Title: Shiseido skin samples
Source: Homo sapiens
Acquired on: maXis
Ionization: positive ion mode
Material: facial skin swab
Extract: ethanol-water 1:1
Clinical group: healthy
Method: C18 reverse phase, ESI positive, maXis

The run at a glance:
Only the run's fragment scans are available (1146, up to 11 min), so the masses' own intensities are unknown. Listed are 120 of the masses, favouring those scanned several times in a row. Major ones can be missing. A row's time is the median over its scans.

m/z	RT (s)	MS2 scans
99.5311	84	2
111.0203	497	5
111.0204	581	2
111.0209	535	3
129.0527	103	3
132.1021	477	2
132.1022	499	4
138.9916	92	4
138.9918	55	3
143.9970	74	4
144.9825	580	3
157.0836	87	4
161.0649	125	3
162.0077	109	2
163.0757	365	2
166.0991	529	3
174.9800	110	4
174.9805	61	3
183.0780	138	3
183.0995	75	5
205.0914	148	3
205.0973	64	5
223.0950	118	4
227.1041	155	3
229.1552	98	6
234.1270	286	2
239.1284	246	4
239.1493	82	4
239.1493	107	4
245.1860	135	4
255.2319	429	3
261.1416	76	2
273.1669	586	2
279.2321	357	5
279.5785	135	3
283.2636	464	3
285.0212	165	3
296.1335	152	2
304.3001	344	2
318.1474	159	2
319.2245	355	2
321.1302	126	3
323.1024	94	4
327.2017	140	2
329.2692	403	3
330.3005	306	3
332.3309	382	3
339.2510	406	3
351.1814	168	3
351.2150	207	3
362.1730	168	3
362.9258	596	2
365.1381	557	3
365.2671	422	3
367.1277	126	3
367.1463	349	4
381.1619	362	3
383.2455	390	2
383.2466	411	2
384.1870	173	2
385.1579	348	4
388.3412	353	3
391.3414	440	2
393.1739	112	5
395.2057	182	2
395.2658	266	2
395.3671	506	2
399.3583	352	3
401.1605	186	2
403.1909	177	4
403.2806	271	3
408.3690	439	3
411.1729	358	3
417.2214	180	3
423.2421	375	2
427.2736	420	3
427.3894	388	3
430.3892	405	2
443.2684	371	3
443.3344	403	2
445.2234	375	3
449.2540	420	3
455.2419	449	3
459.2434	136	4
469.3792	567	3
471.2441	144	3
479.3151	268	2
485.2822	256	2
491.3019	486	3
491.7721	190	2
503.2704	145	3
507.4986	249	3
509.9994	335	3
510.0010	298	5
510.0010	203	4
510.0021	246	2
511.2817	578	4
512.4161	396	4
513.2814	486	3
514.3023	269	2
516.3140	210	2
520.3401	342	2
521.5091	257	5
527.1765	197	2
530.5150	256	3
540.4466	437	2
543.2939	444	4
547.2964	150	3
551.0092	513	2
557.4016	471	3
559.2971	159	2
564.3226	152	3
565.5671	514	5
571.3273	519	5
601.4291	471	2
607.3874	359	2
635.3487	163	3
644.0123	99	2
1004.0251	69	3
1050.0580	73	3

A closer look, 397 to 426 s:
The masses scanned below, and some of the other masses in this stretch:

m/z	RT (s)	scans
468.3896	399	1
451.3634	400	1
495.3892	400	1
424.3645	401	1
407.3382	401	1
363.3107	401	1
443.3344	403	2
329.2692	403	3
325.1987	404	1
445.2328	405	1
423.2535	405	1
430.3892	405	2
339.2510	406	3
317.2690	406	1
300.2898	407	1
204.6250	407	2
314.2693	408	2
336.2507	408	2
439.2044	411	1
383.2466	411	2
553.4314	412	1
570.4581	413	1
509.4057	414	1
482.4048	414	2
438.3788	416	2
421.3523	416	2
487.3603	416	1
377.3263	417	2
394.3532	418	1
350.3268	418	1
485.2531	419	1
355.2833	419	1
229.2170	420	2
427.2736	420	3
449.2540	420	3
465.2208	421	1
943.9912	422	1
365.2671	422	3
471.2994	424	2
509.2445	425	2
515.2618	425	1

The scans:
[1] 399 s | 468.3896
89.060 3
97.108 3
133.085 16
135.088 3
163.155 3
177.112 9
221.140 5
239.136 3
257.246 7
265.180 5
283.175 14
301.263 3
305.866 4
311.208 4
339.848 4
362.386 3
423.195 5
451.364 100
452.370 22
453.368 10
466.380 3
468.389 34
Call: Tentatively Hexaethylene glycol monododecyl ether, CCCCCCCCCCCCOCCOCCOCCOCCOCCOCCO or a related isomer (C24H50O7, [M+NH4]+).
Peak formulas, by exact mass: 468.389 precursor; 451.364 C24H51O7+ loss of NH3; 311.208 C14H31O7+; 283.175 C12H27O7+; 257.246 C16H33O2+

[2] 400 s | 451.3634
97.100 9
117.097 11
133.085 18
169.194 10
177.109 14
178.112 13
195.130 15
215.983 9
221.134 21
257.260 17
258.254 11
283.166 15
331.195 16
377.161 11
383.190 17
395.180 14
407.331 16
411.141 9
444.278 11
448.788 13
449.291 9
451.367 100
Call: Comes out with scan 1, and together they fit one molecule, C24H50O7, as [M+NH4]+ there and [M+H]+ here. So this ion is probably C24H51O7+.

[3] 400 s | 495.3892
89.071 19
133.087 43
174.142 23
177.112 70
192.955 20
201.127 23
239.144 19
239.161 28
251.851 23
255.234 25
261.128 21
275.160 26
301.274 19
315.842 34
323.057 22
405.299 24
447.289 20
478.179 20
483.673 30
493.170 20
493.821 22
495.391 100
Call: Best ion formula, uncertain: C26H55O8+. This scan alone may not settle the call. Some main peaks are unassigned, so the spectrum may be mixed.

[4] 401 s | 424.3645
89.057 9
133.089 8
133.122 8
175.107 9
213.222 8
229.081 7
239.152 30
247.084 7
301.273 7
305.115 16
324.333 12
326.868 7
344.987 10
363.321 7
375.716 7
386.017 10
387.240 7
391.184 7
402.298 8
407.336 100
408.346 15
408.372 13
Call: [M+NH4]+ of C22H46O6; probably Laureth-5, CCCCCCCCCCCCOCCOCCOCCOCCOCCO or a near isomer.
Peak formulas, by exact mass: 407.336 C22H47O6+ loss of NH3; 239.152 C10H23O6+; 213.222 C14H29O+; 133.122 C7H17O2+

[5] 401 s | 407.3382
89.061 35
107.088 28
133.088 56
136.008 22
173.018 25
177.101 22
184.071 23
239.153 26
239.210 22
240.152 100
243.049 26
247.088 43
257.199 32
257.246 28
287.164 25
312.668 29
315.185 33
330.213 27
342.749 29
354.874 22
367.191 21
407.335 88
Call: Appears at about the same time as scan 4, and together they fit one molecule, C22H46O6, as [M+NH4]+ there and [M+H]+ here. That would make the ion C22H47O6+.

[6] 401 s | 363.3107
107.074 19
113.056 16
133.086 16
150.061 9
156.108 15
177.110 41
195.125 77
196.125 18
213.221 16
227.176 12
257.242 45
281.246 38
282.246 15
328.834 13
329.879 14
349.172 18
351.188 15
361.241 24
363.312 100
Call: Tentatively 3,6,9,12-Tetraoxatetracosan-1-ol, CCCCCCCCCCCCOCCOCCOCCOCCO or a related isomer (C20H42O5, [M+H]+).

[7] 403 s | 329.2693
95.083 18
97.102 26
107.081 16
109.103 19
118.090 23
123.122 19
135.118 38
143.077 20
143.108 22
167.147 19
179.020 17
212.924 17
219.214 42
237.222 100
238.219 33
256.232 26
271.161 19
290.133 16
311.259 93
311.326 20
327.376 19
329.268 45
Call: Tentatively the lipid MG 16:1 (C19H36O4, [M+H]+).

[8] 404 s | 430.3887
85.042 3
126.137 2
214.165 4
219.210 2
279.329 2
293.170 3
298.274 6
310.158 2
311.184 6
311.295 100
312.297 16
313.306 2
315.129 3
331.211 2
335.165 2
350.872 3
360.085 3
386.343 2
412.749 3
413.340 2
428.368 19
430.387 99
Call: Best ion formula, uncertain: C25H52NO4+. This scan alone may not settle the call.
Peak formulas, by exact mass: 430.387 precursor; 311.295 C20H39O2+; 298.274 C18H36NO2+

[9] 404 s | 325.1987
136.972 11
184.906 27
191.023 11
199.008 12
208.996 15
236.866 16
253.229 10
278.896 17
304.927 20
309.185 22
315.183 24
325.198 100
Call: Ion formula C16H30NaO5+; adduct and structure open. Another ion of the same compound would help confirm this. Some main peaks are unassigned, so the spectrum may be mixed.

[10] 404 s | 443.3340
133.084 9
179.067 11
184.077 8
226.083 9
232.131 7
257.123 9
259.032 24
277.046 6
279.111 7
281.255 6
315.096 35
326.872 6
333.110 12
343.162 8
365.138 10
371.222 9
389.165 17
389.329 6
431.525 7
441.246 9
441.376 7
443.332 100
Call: Best ion formula, uncertain: C23H48NaO6+. Another ion of the same compound would help confirm this.

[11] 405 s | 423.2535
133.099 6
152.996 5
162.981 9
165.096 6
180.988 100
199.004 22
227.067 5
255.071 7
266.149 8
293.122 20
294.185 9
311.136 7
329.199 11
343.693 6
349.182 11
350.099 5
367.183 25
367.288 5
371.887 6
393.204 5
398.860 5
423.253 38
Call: [M+H]+ of C20H39O7P, probably dibutyl 2-dibutoxyphosphorylbutanedioate, CCCCOC(=O)CC(C(=O)OCCCC)P(=O)(OCCCC)OCCCC. This scan alone may not settle the call.
Peak formulas, by exact mass: 423.253 precursor; 393.204 C18H34O7P+ loss of C2H6; 349.182 C16H30O6P+ loss of C4H10O; 227.067 C7H16O6P+; 180.988 C4H6O6P+; 162.981 C4H4O5P+; 152.996 C3H6O5P+
Structure candidates for C20H39O7P [M+H]+, most likely first: 71% dibutyl 2-dibutoxyphosphorylbutanedioate, CCCCOC(=O)CC(C(=O)OCCCC)P(=O)(OCCCC)OCCCC; 29% not listed

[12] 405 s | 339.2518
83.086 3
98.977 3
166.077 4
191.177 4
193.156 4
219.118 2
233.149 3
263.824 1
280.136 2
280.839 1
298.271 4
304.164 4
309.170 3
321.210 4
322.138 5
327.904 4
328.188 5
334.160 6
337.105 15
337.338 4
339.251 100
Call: Ion formula C18H36NaO4+; adduct and structure open. Another ion of the same compound would help confirm this.

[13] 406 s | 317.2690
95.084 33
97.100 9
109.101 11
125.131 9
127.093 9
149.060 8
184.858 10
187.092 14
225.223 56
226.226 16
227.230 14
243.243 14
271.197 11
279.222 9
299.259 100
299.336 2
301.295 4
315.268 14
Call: Tentatively the lipid MG 15:0 (C18H36O4, [M+H]+). This scan alone may not settle the call.
Peak formulas, by exact mass: 299.259 C18H35O3+ loss of H2O; 225.223 C15H29O+ loss of C3H8O3; 109.101 C8H13+; 97.100 C7H13+; 95.084 C7H11+

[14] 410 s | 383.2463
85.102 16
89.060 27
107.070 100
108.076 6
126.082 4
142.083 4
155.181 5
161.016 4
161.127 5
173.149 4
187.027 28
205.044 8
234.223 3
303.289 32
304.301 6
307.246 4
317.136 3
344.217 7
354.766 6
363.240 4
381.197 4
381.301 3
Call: [M+H]+ of C18H38O6S; probably 2-(2-tetradecoxyethoxy)ethyl hydrogen sulfate, CCCCCCCCCCCCCCOCCOCCOS(=O)(=O)O or a near isomer. Class: Organic sulfuric acids and derivatives.
Peak formulas, by exact mass: 303.289 C18H39O3+ loss of SO3; 187.027 C4H11O6S+; 155.181 C11H23+; 107.070 C4H11O3+; 89.060 C4H9O2+; 85.102 C6H13+

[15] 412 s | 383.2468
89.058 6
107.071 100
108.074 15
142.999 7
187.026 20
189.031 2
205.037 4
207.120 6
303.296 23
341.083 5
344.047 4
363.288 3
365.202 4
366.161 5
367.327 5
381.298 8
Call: Likely formula C18H38O6S ([M+H]+, ion C18H39O6S+). Another ion of the same compound would help confirm this.
Peak formulas, by exact mass: 207.120 C13H19S+; 107.071 C4H11O3+; 89.058 C4H9O2+

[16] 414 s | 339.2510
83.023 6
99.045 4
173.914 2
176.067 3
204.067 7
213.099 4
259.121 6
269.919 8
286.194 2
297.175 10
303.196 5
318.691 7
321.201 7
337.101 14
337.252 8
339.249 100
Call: Comes out with scan 13, and together they fit one molecule, C18H36O4, as [M+H]+ there and [M+Na]+ here. The ion is then C18H36NaO4+.

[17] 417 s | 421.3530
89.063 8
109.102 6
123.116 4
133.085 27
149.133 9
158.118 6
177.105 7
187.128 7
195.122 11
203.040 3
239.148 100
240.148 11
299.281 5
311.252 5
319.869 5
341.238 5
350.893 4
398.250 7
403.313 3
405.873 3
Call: Likely formula C23H48O6 ([M+H]+, ion C23H49O6+). This scan alone may not settle the call.
Peak formulas, by exact mass: 239.148 C10H23O6+; 195.122 C8H19O5+; 149.133 C11H17+; 109.102 C8H13+
Structure candidates for C23H48O6 [M+H]+, most likely first: 41% 2-[2-[2-[2-(2-tridecoxyethoxy)ethoxy]ethoxy]ethoxy]ethanol, CCCCCCCCCCCCCOCCOCCOCCOCCOCCO; 3% CC(C)CC(C)CC(C)CC(C)COCCOCCOCCOCCOCCO; 3% CC(C)CC(C)CCCC(C)CCOCCOCCOCCOCCOCCO; 53% not listed

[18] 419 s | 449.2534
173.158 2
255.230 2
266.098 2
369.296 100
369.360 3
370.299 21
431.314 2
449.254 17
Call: [M+Na]+ of C20H42O7S; probably 2-[2-(2-tetradecoxyethoxy)ethoxy]ethyl hydrogen sulfate, CCCCCCCCCCCCCCOCCOCCOCCOS(=O)(=O)O or a near isomer.
Peak formulas, by exact mass: 449.254 precursor; 369.296 C20H42NaO4+ loss of SO3

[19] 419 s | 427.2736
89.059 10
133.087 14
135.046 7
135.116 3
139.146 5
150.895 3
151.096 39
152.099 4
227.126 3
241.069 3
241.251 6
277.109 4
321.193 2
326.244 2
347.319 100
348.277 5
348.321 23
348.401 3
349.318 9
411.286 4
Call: Appears at about the same time as scan 18, and together they fit one molecule, C20H42O7S, as [M+Na]+ there and [M+H]+ here. Tentatively 2-[2-(2-tetradecoxyethoxy)ethoxy]ethyl hydrogen sulfate, CCCCCCCCCCCCCCOCCOCCOCCOS(=O)(=O)O or a related isomer (C20H42O7S, [M+H]+). This scan alone may not settle the call.
Peak formulas, by exact mass: 347.319 C20H43O4+ loss of SO3; 241.251 C16H33O+; 151.096 C6H15O4+; 135.046 C5H11O2S+; 133.087 C6H13O3+; 89.059 C4H9O2+

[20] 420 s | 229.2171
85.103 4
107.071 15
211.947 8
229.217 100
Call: Best ion formula, uncertain: C14H29O2+. This scan alone may not settle the call.

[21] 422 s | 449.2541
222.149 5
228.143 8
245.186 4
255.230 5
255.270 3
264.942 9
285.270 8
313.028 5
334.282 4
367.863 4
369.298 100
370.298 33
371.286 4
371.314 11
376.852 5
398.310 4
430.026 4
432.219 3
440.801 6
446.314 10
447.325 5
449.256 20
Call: Best ion formula, uncertain: C20H42NaO7S+.
Peak formulas, by exact mass: 449.256 precursor; 369.298 C20H42NaO4+ loss of SO3; 255.230 C16H31O2+
Structure candidates for C20H42O7S [M+Na]+, most likely first: 44% 2-[2-(2-tetradecoxyethoxy)ethoxy]ethyl hydrogen sulfate, CCCCCCCCCCCCCCOCCOCCOCCOS(=O)(=O)O; 56% not listed

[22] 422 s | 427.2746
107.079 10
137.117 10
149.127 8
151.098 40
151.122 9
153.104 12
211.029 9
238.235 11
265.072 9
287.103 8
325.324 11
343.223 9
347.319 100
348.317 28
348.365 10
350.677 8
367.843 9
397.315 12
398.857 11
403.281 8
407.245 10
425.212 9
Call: Comes out with scan 18, and the two masses fit one molecule, C20H42O7S, as [M+Na]+ there and [M+H]+ here. Tentatively 2-[2-(2-tetradecoxyethoxy)ethoxy]ethyl hydrogen sulfate, CCCCCCCCCCCCCCOCCOCCOCCOS(=O)(=O)O or a related isomer (C20H42O7S, [M+H]+). Class: Organic sulfuric acids and derivatives. This scan alone may not settle the call.
Peak formulas, by exact mass: 347.319 C20H43O4+ loss of SO3; 211.029 C6H11O6S+; 151.098 C6H15O4+

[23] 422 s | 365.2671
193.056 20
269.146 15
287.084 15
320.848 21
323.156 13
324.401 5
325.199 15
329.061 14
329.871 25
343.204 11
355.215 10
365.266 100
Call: Best ion formula, uncertain: C20H38NaO4+. Another ion of the same compound would help confirm this. Some main peaks are unassigned, so the spectrum may be mixed.

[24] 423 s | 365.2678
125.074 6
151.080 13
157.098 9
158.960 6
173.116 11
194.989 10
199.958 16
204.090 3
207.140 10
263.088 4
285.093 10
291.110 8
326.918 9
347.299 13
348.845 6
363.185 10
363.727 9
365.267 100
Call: Best ion formula, uncertain: C20H38NaO4+. Another ion of the same compound would help confirm this.

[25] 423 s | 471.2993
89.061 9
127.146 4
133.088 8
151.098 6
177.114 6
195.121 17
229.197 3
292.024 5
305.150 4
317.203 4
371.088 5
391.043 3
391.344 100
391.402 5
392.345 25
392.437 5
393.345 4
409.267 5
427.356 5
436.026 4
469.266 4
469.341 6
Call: Tentatively CCCCCCCCCCCCCCOCCOCCOCCOCCOS(=O)(=O)O or a related isomer (C22H46O8S, [M+H]+). Class: Organic sulfuric acids and derivatives. This scan alone may not settle the call.
Peak formulas, by exact mass: 409.267 C20H41O6S+ loss of C2H6O2; 391.344 C22H47O5+ loss of SO3; 177.114 C8H17O4+; 151.098 C6H15O4+; 89.061 C4H9O2+

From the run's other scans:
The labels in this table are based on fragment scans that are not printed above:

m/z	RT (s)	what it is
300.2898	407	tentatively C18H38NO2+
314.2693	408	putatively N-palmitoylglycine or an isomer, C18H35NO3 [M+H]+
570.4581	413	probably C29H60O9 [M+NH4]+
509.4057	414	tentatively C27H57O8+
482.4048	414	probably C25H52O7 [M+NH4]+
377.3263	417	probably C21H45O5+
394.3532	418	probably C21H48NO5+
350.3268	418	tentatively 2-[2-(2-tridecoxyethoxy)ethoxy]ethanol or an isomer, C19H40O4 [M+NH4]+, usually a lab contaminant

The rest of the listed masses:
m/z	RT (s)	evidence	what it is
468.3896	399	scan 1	tentatively Hexaethylene glycol monododecyl ether or an isomer, C24H50O7 [M+NH4]+, usually a lab contaminant
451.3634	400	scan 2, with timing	probably [M+H]+ of the molecule that gives 468.3896 (tentatively Hexaethylene glycol monododecyl ether or an isomer), usually a lab contaminant
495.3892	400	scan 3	tentatively C26H55O8+ (the spectrum may be mixed)
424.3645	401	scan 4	likely Laureth-5 or an isomer, C22H46O6 [M+NH4]+, usually a lab contaminant
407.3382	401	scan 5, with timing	probably [M+H]+ of the molecule that gives 424.3645 (likely Laureth-5 or an isomer), usually a lab contaminant
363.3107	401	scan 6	tentatively 3,6,9,12-Tetraoxatetracosan-1-ol or an isomer, C20H42O5 [M+H]+, usually a lab contaminant
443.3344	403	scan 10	tentatively C23H48NaO6+
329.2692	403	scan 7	tentatively MG 16:1, C19H36O4 [M+H]+
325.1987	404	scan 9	probably C16H30NaO5+ (the spectrum may be mixed)
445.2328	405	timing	probably [M+Na]+ of the molecule that gives 423.2535 (likely dibutyl 2-dibutoxyphosphorylbutanedioate), usually a lab contaminant
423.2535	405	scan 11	likely dibutyl 2-dibutoxyphosphorylbutanedioate, C20H39O7P [M+H]+, usually a lab contaminant
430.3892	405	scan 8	tentatively C25H52NO4+
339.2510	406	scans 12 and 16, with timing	probably [M+Na]+ of the molecule that gives 317.2690 (tentatively MG 15:0)
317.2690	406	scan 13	tentatively MG 15:0, C18H36O4 [M+H]+
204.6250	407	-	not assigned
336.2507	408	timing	probably [M+Na]+ of the molecule that gives 314.2693 (putatively N-palmitoylglycine or an isomer)
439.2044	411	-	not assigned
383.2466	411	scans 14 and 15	likely 2-(2-tetradecoxyethoxy)ethyl hydrogen sulfate or an isomer, C18H38O6S [M+H]+, usually a lab contaminant
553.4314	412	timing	probably [M+H]+ of the molecule that gives 570.4581 (C29H60O9)
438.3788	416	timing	probably [M+NH4]+ of the molecule that gives 421.3523 (C23H48O6)
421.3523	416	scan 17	probably C23H48O6 [M+H]+
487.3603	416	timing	probably [M+Na]+ of the molecule that gives 482.4048 (C25H52O7)
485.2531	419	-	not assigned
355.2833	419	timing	probably [M+Na]+ of the molecule that gives 350.3268 (tentatively 2-[2-(2-tridecoxyethoxy)ethoxy]ethanol or an isomer), usually a lab contaminant
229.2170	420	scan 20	tentatively C14H29O2+
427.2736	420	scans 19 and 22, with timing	probably [M+H]+ of the molecule that gives 449.2540 (C20H42O7S), usually a lab contaminant
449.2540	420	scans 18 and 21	likely 2-[2-(2-tetradecoxyethoxy)ethoxy]ethyl hydrogen sulfate or an isomer, C20H42O7S [M+Na]+, usually a lab contaminant
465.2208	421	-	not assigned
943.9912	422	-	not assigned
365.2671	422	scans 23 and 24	tentatively C20H38NaO4+ (the spectrum may be mixed)
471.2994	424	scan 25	tentatively CCCCCCCCCCCCCCOCCOCCOCCOCCOS(=O)(=O)O or an isomer, C22H46O8S [M+H]+, usually a lab contaminant
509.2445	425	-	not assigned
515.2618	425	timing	probably [M+2Na-H]+ of the molecule that gives 471.2994 (tentatively CCCCCCCCCCCCCCOCCOCCOCCOCCOS(=O)(=O)O or an isomer), usually a lab contaminant

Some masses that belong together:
- At 399 s, 2 masses probably come from one molecule, tentatively Hexaethylene glycol monododecyl ether or an isomer (C24H50O7), usually a lab contaminant: 468.3896 [M+NH4]+ and 451.3634 [M+H]+.
- At 401 s, 2 masses probably come from one molecule, likely Laureth-5 or an isomer (C22H46O6), usually a lab contaminant: 424.3645 [M+NH4]+ and 407.3382 [M+H]+.
- At 405 s, 2 masses probably come from one molecule, likely dibutyl 2-dibutoxyphosphorylbutanedioate (C20H39O7P), usually a lab contaminant: 423.2535 [M+H]+ and 445.2328 [M+Na]+.
- At 406 s, 2 masses probably come from one molecule, tentatively MG 15:0 (C18H36O4): 317.2690 [M+H]+ and 339.2510 [M+Na]+.
- At 408 s, 2 masses probably come from one molecule, putatively N-palmitoylglycine or an isomer (C18H35NO3): 314.2693 [M+H]+ and 336.2507 [M+Na]+.
- At 413 s, 2 masses probably come from one molecule, C29H60O9: 570.4581 [M+NH4]+ and 553.4314 [M+H]+.
- At 414 s, 2 masses probably come from one molecule, C25H52O7: 482.4048 [M+NH4]+ and 487.3603 [M+Na]+.
- At 416 s, 2 masses probably come from one molecule, C23H48O6: 421.3523 [M+H]+ and 438.3788 [M+NH4]+.
- At 418 s, 2 masses probably come from one molecule, tentatively 2-[2-(2-tridecoxyethoxy)ethoxy]ethanol or an isomer (C19H40O4), usually a lab contaminant: 350.3268 [M+NH4]+ and 355.2833 [M+Na]+.
- At 420 s, 2 masses probably come from one molecule, likely 2-[2-(2-tetradecoxyethoxy)ethoxy]ethyl hydrogen sulfate or an isomer (C20H42O7S), usually a lab contaminant: 449.2540 [M+Na]+ and 427.2736 [M+H]+.
- At 424 s, 2 masses probably come from one molecule, tentatively CCCCCCCCCCCCCCOCCOCCOCCOCCOS(=O)(=O)O or an isomer (C22H46O8S), usually a lab contaminant: 471.2994 [M+H]+ and 515.2618 [M+2Na-H]+.